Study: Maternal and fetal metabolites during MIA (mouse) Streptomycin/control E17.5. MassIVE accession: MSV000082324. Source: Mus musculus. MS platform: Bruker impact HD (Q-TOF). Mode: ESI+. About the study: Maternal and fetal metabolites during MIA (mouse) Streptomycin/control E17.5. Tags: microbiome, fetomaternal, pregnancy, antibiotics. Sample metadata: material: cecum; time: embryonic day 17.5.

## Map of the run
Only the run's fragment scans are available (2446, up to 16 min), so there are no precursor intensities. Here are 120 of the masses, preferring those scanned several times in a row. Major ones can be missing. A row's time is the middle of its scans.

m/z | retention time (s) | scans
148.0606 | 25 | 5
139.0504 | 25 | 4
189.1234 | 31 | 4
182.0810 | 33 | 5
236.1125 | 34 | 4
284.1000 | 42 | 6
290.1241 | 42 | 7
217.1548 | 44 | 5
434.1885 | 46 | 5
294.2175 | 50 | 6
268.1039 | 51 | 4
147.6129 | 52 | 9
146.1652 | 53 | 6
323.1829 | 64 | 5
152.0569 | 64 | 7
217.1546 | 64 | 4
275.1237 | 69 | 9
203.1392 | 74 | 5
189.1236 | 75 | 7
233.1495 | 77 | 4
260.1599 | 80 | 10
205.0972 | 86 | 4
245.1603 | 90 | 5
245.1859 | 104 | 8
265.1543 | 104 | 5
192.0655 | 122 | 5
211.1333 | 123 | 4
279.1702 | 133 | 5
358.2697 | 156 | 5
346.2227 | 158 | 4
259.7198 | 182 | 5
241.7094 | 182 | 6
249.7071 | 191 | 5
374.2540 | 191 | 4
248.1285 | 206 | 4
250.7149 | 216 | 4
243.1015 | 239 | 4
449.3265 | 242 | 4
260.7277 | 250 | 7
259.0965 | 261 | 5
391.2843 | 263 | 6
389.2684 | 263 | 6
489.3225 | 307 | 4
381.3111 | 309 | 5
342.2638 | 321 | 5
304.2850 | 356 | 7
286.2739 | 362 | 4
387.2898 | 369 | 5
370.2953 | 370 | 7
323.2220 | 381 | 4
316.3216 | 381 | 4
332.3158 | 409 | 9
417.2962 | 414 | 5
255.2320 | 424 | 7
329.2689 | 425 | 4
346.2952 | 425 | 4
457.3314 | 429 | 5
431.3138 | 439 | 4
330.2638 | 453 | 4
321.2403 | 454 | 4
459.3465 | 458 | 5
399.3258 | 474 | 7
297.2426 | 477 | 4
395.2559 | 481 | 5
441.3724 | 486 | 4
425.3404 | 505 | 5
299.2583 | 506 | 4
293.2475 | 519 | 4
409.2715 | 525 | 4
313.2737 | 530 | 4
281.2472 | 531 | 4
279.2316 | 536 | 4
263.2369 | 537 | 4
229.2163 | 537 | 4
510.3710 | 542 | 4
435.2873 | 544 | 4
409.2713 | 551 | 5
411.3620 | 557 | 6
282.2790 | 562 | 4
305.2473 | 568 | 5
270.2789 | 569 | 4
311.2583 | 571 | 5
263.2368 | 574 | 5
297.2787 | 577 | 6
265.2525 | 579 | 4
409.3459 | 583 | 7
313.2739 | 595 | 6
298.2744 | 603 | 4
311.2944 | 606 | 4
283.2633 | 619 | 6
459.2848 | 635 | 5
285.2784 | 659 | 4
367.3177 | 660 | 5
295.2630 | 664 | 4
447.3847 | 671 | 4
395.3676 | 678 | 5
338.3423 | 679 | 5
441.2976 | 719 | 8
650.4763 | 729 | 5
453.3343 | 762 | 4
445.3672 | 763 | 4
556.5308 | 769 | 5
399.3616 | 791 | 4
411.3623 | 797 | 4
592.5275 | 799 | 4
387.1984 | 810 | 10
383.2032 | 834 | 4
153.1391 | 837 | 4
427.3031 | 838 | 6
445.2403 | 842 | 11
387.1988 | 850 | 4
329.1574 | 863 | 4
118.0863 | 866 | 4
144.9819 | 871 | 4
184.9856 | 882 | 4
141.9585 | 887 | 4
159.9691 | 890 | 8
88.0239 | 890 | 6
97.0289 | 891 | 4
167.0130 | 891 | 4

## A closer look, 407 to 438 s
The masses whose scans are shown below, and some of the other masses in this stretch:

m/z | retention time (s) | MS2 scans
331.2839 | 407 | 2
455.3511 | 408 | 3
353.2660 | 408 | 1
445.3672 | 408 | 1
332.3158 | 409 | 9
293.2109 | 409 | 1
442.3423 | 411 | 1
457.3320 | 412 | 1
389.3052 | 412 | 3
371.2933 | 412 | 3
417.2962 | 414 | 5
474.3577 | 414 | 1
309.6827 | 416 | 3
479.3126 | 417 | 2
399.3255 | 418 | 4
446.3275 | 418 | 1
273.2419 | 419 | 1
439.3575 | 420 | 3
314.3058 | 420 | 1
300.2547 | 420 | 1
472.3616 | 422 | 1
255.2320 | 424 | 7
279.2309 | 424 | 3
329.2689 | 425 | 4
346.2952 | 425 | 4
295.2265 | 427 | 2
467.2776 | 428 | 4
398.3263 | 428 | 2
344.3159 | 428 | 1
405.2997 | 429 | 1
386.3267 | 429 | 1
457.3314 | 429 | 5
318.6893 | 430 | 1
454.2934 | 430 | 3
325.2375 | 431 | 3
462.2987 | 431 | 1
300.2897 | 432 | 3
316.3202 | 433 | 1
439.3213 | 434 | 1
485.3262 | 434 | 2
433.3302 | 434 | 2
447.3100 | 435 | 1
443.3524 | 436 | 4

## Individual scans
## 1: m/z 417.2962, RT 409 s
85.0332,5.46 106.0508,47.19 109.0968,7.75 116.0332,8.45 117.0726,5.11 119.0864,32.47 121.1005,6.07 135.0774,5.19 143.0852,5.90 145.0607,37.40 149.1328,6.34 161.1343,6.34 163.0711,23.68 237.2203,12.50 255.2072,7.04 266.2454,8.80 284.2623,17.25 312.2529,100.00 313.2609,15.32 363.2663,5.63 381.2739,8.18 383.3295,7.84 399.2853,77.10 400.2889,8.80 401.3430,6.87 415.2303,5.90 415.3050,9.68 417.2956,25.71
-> Likely formula C21H40N2O6 ([M+H]+, ion C21H41N2O6+). Likely class: Carboxylic acids and derivatives.
Peak assignments: 106.0508 C3H8NO3+ | 119.0864 C9H11+ | 121.1005 C9H13+ | 135.0774 C4H11N2O3+ | 143.0852 C11H11+ | 145.0607 C5H9N2O3+ | 149.1328 C11H17+ | 163.0711 C5H11N2O4+ | 255.2072 C14H27N2O2+ | 312.2529 C18H34NO3+ | 381.2739 C21H37N2O4+ loss of 2 H2O | 399.2853 C21H39N2O5+ loss of H2O | 417.2956 C21H41N2O6+ precursor
Possible structures for C21H40N2O6 [M+H]+ (probability): CCCCCCCCCCCCCC(O)CC(=O)NCC(=O)NC(CO)C(=O)O (in silico), p=0.20 | CC(C)CCCCCCCCCCC(O)CC(=O)NCC(=O)NC(CO)C(=O)O (in silico), p=0.04 | not listed, p=0.76

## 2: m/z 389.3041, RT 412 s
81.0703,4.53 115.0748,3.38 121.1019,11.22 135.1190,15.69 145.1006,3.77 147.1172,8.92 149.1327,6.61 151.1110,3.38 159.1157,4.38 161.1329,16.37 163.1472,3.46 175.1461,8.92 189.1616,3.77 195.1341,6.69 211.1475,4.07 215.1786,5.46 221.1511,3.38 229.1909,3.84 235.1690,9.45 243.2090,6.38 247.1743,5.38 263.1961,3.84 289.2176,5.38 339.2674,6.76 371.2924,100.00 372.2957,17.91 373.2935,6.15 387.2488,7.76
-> Best ion formula, uncertain: C25H41O3+. This scan alone may not settle the call.

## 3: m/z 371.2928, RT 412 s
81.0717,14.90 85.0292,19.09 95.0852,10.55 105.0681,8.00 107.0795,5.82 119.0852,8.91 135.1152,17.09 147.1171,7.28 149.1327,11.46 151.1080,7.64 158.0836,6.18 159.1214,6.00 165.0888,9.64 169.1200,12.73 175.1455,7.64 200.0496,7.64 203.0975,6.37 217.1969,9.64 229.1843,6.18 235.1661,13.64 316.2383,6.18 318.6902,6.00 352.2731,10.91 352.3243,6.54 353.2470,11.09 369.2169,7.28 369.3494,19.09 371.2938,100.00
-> Best ion formula, uncertain: C25H39O2+. Another ion of the same compound would help confirm this.

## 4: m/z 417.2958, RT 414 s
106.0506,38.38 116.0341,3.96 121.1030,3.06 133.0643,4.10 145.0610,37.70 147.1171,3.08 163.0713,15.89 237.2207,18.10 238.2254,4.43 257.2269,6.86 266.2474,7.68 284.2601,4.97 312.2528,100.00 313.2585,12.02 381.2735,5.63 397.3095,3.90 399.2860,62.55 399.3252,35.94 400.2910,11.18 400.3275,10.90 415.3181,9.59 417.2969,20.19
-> Likely formula C21H40N2O6 ([M+H]+, ion C21H41N2O6+). Likely class: Carboxylic acids and derivatives.
Peak assignments: 106.0506 C3H8NO3+ | 133.0643 C9H9O+ | 145.0610 C5H9N2O3+ | 163.0713 C5H11N2O4+ | 237.2207 C16H29O+ | 257.2269 C19H29+ | 266.2474 C17H32NO+ | 312.2528 C18H34NO3+ | 381.2735 C21H37N2O4+ loss of 2 H2O | 399.2860 C21H39N2O5+ loss of H2O | 417.2969 C21H41N2O6+ precursor
Possible structures for C21H40N2O6 [M+H]+ (probability): CCCCCCCCCCCCCC(O)CC(=O)NCC(=O)NC(CO)C(=O)O (in silico), p=0.20 | CC(C)CCCCCCCCCCC(O)CC(=O)NCC(=O)NC(CO)C(=O)O (in silico), p=0.04 | not listed, p=0.76

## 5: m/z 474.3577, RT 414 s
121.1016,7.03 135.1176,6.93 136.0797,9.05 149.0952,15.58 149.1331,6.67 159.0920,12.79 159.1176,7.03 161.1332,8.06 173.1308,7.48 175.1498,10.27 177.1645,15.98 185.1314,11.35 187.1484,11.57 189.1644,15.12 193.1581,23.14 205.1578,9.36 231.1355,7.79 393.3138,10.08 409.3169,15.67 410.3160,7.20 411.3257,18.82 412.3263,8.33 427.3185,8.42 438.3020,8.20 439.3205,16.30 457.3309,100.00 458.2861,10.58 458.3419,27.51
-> The ion is C29H48NO4+.
Peak assignments: 121.1016 C9H13+ | 135.1176 C10H15+ | 149.0952 C10H13O+ | 149.1331 C11H17+ | 159.1176 C12H15+ | 161.1332 C12H17+ | 177.1645 C13H21+ | 187.1484 C14H19+ | 189.1644 C14H21+ | 193.1581 C13H21O+ | 205.1578 C14H21O+ | 393.3138 C28H41O+ | 411.3257 C28H43O2+ loss of CH5NO2 | 439.3205 C29H43O3+ loss of H2O + NH3 | 457.3309 C29H45O4+ loss of NH3

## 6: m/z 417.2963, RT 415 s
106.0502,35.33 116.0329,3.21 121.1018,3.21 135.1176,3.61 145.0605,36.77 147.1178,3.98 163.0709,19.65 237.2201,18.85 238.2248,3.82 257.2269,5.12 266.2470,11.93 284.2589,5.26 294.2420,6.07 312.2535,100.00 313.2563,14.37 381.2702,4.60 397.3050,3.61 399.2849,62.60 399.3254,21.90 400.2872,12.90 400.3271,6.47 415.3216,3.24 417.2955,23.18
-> Likely formula C21H40N2O6 ([M+H]+, ion C21H41N2O6+). Likely class: Carboxylic acids and derivatives.
Peak assignments: 106.0502 C3H8NO3+ | 145.0605 C5H9N2O3+ | 163.0709 C5H11N2O4+ | 257.2269 C19H29+ | 266.2470 C17H32NO+ | 284.2589 C17H34NO2+ | 294.2420 C18H32NO2+ | 312.2535 C18H34NO3+ | 399.2849 C21H39N2O5+ loss of H2O | 417.2955 C21H41N2O6+ precursor
Possible structures for C21H40N2O6 [M+H]+ (probability): CCCCCCCCCCCCCC(O)CC(=O)NCC(=O)NC(CO)C(=O)O (in silico), p=0.20 | CC(C)CCCCCCCCCCC(O)CC(=O)NCC(=O)NC(CO)C(=O)O (in silico), p=0.04 | not listed, p=0.76

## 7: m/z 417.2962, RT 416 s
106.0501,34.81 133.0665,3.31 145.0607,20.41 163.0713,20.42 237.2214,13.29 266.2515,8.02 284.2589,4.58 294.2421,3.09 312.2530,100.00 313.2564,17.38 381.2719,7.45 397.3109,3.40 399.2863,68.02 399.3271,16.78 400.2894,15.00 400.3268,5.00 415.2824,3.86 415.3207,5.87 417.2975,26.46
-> Likely formula C21H40N2O6 ([M+H]+, ion C21H41N2O6+). Likely class: Carboxylic acids and derivatives.
Peak assignments: 106.0501 C3H8NO3+ | 145.0607 C5H9N2O3+ | 163.0713 C5H11N2O4+ | 237.2214 C16H29O+ | 284.2589 C17H34NO2+ | 312.2530 C18H34NO3+ | 399.2863 C21H39N2O5+ loss of H2O | 417.2975 C21H41N2O6+ precursor
Possible structures for C21H40N2O6 [M+H]+ (probability): CCCCCCCCCCCCCC(O)CC(=O)NCC(=O)NC(CO)C(=O)O (in silico), p=0.20 | CC(C)CCCCCCCCCCC(O)CC(=O)NCC(=O)NC(CO)C(=O)O (in silico), p=0.04 | not listed, p=0.76

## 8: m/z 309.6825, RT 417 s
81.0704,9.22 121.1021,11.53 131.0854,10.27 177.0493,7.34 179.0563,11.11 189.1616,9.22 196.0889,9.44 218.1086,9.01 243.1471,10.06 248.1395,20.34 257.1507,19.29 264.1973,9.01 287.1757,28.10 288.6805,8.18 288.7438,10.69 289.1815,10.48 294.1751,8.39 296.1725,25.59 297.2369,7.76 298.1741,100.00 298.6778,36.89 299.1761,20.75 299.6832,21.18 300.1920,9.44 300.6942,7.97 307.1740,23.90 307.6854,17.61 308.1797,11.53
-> Fragments with one fitting formula: 81.0704 C6H9+.

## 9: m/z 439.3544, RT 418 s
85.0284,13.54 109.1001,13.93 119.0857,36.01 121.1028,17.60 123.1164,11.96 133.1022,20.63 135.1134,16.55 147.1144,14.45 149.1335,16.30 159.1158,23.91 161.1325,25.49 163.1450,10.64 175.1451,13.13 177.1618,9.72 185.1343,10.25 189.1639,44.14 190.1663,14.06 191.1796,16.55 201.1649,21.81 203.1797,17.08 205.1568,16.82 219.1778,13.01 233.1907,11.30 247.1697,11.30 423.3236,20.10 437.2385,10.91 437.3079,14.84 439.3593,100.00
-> Fragments with one fitting formula: 161.1325 C12H17+, 135.1134 C5H15N2O2+, 123.1164 C9H15+, 119.0857 C9H11+, 85.0284 C4H5O2+.

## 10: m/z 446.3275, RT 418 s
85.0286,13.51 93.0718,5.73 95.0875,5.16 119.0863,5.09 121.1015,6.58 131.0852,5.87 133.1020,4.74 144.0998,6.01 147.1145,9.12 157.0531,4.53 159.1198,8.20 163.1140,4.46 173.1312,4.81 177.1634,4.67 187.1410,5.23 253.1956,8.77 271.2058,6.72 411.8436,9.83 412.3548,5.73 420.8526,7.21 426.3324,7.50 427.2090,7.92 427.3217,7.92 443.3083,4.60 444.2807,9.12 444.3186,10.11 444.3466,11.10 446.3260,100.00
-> Fragments with one fitting formula: 131.0852 C10H11+, 121.1015 C9H13+, 85.0286 C4H5O2+.

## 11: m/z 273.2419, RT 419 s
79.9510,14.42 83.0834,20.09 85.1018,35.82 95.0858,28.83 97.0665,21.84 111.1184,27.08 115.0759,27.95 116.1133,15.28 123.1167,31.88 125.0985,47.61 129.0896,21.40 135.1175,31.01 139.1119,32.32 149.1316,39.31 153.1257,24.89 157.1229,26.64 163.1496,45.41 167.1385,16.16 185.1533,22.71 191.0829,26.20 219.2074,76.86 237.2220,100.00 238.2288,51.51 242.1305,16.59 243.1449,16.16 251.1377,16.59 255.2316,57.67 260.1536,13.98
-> The ion is C16H33O3+.

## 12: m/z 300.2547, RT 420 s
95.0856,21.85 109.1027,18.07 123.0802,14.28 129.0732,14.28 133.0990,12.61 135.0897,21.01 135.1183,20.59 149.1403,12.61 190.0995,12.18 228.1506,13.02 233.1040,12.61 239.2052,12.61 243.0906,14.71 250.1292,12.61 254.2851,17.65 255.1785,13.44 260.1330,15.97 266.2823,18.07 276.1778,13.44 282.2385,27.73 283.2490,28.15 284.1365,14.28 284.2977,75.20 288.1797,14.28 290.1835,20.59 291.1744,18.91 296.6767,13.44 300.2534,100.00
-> Fragments with one fitting formula: 95.0856 C7H11+.

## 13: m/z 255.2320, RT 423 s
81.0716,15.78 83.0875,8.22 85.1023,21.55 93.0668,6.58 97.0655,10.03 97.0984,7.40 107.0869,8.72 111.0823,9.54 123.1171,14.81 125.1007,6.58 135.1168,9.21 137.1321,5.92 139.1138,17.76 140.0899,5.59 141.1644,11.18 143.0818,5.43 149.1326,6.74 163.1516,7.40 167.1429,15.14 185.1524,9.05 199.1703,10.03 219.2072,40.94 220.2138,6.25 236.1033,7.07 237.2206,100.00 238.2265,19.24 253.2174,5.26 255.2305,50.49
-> The ion is C16H31O2+. Likely class: Lactones.
Peak assignments: 97.0655 C6H9O+ | 123.1171 C9H15+ | 135.1168 C10H15+ | 137.1321 C10H17+ | 141.1644 C10H21+ | 167.1429 C11H19O+ loss of C5H12O | 199.1703 C12H23O2+ loss of C4H8 | 237.2206 C16H29O+ loss of H2O | 255.2305 C16H31O2+ precursor
Possible structures for C16H30O2 [M+H]+ (probability): 5-hexadecanolide, CCCCCCCCCCCC1CCCC(=O)O1, p=0.38 | 6-(8-methyldecyl)oxan-2-one, CCC(C)CCCCCCCC1CCCC(=O)O1, p=0.04 | not listed, p=0.58

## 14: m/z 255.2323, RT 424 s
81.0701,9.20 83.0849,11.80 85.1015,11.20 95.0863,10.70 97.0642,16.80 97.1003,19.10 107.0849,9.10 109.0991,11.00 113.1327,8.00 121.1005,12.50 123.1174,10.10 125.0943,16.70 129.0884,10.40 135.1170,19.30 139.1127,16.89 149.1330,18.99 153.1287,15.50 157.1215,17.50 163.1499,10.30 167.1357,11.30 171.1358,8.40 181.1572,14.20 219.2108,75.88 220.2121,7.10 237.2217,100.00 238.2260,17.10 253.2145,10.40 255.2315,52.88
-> The ion is C16H31O2+.
Peak assignments: 81.0701 C6H9+ | 83.0849 C6H11+ | 85.1015 C6H13+ | 95.0863 C7H11+ | 97.0642 C6H9O+ | 97.1003 C7H13+ | 107.0849 C8H11+ | 113.1327 C8H17+ | 121.1005 C9H13+ | 123.1174 C9H15+ | 135.1170 C10H15+ | 139.1127 C9H15O+ | 157.1215 C9H17O2+ loss of C7H14 | 219.2108 C16H27+ loss of 2 H2O | 237.2217 C16H29O+ loss of H2O | 255.2315 C16H31O2+ precursor

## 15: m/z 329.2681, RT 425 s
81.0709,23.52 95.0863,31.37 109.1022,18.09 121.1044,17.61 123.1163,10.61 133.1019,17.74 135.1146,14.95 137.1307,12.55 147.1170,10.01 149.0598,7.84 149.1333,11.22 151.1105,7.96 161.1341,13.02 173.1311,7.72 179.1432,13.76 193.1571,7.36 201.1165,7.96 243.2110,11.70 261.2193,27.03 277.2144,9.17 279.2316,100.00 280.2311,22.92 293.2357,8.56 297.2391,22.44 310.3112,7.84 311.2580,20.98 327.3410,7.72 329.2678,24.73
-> Best ion formula, uncertain: C19H37O4+. Another ion of the same compound would help confirm this.
Peak assignments: 81.0709 C6H9+ | 95.0863 C7H11+ | 109.1022 C8H13+ | 123.1163 C9H15+ | 133.1019 C10H13+ | 147.1170 C11H15+ | 149.1333 C11H17+ | 179.1432 C12H19O+ | 243.2110 C18H27+ | 279.2316 C18H31O2+ | 311.2580 C19H35O3+ loss of H2O | 329.2678 C19H37O4+ precursor

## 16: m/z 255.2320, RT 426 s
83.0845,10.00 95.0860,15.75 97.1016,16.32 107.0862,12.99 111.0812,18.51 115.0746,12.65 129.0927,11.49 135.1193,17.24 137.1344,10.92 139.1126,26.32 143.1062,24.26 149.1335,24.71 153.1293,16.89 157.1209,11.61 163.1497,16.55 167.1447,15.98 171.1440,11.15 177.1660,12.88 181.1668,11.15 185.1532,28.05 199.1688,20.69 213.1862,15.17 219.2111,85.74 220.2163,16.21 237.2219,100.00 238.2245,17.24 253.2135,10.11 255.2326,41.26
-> The ion is C16H31O2+.
Peak assignments: 95.0860 C7H11+ | 97.1016 C7H13+ | 107.0862 C8H11+ | 111.0812 C7H11O+ | 115.0746 C6H11O2+ | 139.1126 C9H15O+ | 143.1062 C8H15O2+ | 185.1532 C11H21O2+ loss of C5H10 | 199.1688 C12H23O2+ loss of C4H8 | 219.2111 C16H27+ loss of 2 H2O | 237.2219 C16H29O+ loss of H2O | 255.2326 C16H31O2+ precursor

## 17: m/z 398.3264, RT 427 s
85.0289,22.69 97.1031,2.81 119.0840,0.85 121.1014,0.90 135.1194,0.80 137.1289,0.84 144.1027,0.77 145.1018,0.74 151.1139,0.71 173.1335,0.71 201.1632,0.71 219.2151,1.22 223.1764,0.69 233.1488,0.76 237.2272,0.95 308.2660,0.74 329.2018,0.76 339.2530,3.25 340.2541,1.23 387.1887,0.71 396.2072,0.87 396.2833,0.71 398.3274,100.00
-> Lipid: CAR 16:1 (C23H43NO4, [M+H]+). Double-bond position and branching are not determined.
Peak assignments: 85.0289 C4H5O2+ | 339.2530 C20H35O4+ loss of C3H9N | 398.3274 C23H44NO4+ precursor

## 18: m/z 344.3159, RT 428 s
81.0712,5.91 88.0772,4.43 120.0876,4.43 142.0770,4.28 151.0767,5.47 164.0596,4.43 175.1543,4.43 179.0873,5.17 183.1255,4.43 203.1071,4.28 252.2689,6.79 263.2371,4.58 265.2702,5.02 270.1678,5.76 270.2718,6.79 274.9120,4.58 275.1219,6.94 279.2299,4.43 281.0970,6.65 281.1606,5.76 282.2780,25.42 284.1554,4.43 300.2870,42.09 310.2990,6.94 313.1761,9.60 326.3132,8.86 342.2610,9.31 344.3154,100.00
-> Best ion formula, uncertain: C20H42NO3+.

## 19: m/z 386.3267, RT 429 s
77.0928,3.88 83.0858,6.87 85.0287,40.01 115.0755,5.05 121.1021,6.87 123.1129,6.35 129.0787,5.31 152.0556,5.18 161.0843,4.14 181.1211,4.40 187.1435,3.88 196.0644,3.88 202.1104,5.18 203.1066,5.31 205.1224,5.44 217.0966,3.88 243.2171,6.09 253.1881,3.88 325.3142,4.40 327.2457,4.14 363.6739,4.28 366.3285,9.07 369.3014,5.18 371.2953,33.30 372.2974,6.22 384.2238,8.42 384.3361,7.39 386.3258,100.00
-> Best ion formula, uncertain: C22H44NO4+.

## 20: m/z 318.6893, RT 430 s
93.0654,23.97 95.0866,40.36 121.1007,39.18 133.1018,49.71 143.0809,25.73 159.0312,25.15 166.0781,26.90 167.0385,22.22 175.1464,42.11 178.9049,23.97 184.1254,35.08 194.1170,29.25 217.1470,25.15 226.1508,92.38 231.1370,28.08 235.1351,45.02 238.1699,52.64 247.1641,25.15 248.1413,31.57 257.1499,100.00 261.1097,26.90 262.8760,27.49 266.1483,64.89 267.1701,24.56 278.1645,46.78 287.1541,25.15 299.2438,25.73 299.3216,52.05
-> Unknown.

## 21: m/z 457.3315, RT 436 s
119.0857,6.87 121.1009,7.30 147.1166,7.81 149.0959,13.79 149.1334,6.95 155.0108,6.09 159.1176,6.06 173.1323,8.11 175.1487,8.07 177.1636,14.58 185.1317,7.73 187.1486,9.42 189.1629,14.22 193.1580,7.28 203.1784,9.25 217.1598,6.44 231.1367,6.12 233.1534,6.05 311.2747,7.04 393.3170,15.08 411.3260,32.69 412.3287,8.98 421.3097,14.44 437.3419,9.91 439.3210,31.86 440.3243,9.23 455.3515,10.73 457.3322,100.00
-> The ion is C29H45O4+.
Peak assignments: 119.0857 C9H11+ | 121.1009 C9H13+ | 147.1166 C11H15+ | 149.0959 C10H13O+ | 149.1334 C11H17+ | 159.1176 C12H15+ | 173.1323 C13H17+ | 175.1487 C13H19+ | 177.1636 C13H21+ | 185.1317 C14H17+ | 187.1486 C14H19+ | 189.1629 C14H21+ | 193.1580 C13H21O+ | 233.1534 C15H21O2+ | 311.2747 C23H35+ | 411.3260 C28H43O2+ loss of CH2O2 | 421.3097 C29H41O2+ loss of 2 H2O | 439.3210 C29H43O3+ loss of H2O | 457.3322 C29H45O4+ precursor

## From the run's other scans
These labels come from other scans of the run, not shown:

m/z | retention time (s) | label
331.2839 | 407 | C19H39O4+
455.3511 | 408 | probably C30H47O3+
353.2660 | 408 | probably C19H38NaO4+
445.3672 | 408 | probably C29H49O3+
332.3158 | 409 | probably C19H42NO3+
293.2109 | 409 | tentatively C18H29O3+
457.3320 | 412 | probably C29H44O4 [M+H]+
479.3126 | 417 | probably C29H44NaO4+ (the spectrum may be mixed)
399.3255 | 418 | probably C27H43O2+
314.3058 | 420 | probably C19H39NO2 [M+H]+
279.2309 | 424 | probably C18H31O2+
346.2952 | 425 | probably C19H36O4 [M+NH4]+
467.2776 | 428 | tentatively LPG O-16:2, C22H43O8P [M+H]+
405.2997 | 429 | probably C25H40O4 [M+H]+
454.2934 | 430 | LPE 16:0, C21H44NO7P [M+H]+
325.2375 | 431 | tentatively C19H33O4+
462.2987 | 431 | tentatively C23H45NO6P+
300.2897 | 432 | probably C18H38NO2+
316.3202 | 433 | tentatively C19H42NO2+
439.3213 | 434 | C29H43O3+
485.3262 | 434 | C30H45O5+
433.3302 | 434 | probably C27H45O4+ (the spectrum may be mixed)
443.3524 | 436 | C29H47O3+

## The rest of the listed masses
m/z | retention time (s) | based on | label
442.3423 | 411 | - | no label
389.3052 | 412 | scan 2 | tentatively C25H41O3+
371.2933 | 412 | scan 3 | tentatively C25H39O2+
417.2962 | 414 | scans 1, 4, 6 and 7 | probably C21H40N2O6 [M+H]+
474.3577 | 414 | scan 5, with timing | probably [M+NH4]+ of the molecule that gives 457.3320 (C29H44O4)
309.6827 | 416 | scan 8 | no label
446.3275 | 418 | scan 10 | no label
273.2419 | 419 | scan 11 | probably C16H33O3+
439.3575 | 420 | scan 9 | no label
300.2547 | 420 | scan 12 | no label
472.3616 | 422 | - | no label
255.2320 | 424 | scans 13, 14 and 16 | C16H31O2+
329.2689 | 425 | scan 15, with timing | probably [M+H]+ of the molecule that gives 346.2952 (C19H36O4)
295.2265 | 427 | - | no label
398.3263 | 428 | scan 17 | CAR 16:1, C23H43NO4 [M+H]+
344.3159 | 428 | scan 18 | tentatively C20H42NO3+
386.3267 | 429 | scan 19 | tentatively C22H44NO4+
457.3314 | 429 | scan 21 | C29H45O4+
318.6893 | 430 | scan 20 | no label
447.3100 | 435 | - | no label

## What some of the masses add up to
- At 412 s, 2 masses probably come from one molecule, C29H44O4: 457.3320 [M+H]+ and 474.3577 [M+NH4]+.
- At 425 s, 2 masses probably come from one molecule, C19H36O4: 346.2952 [M+NH4]+ and 329.2689 [M+H]+.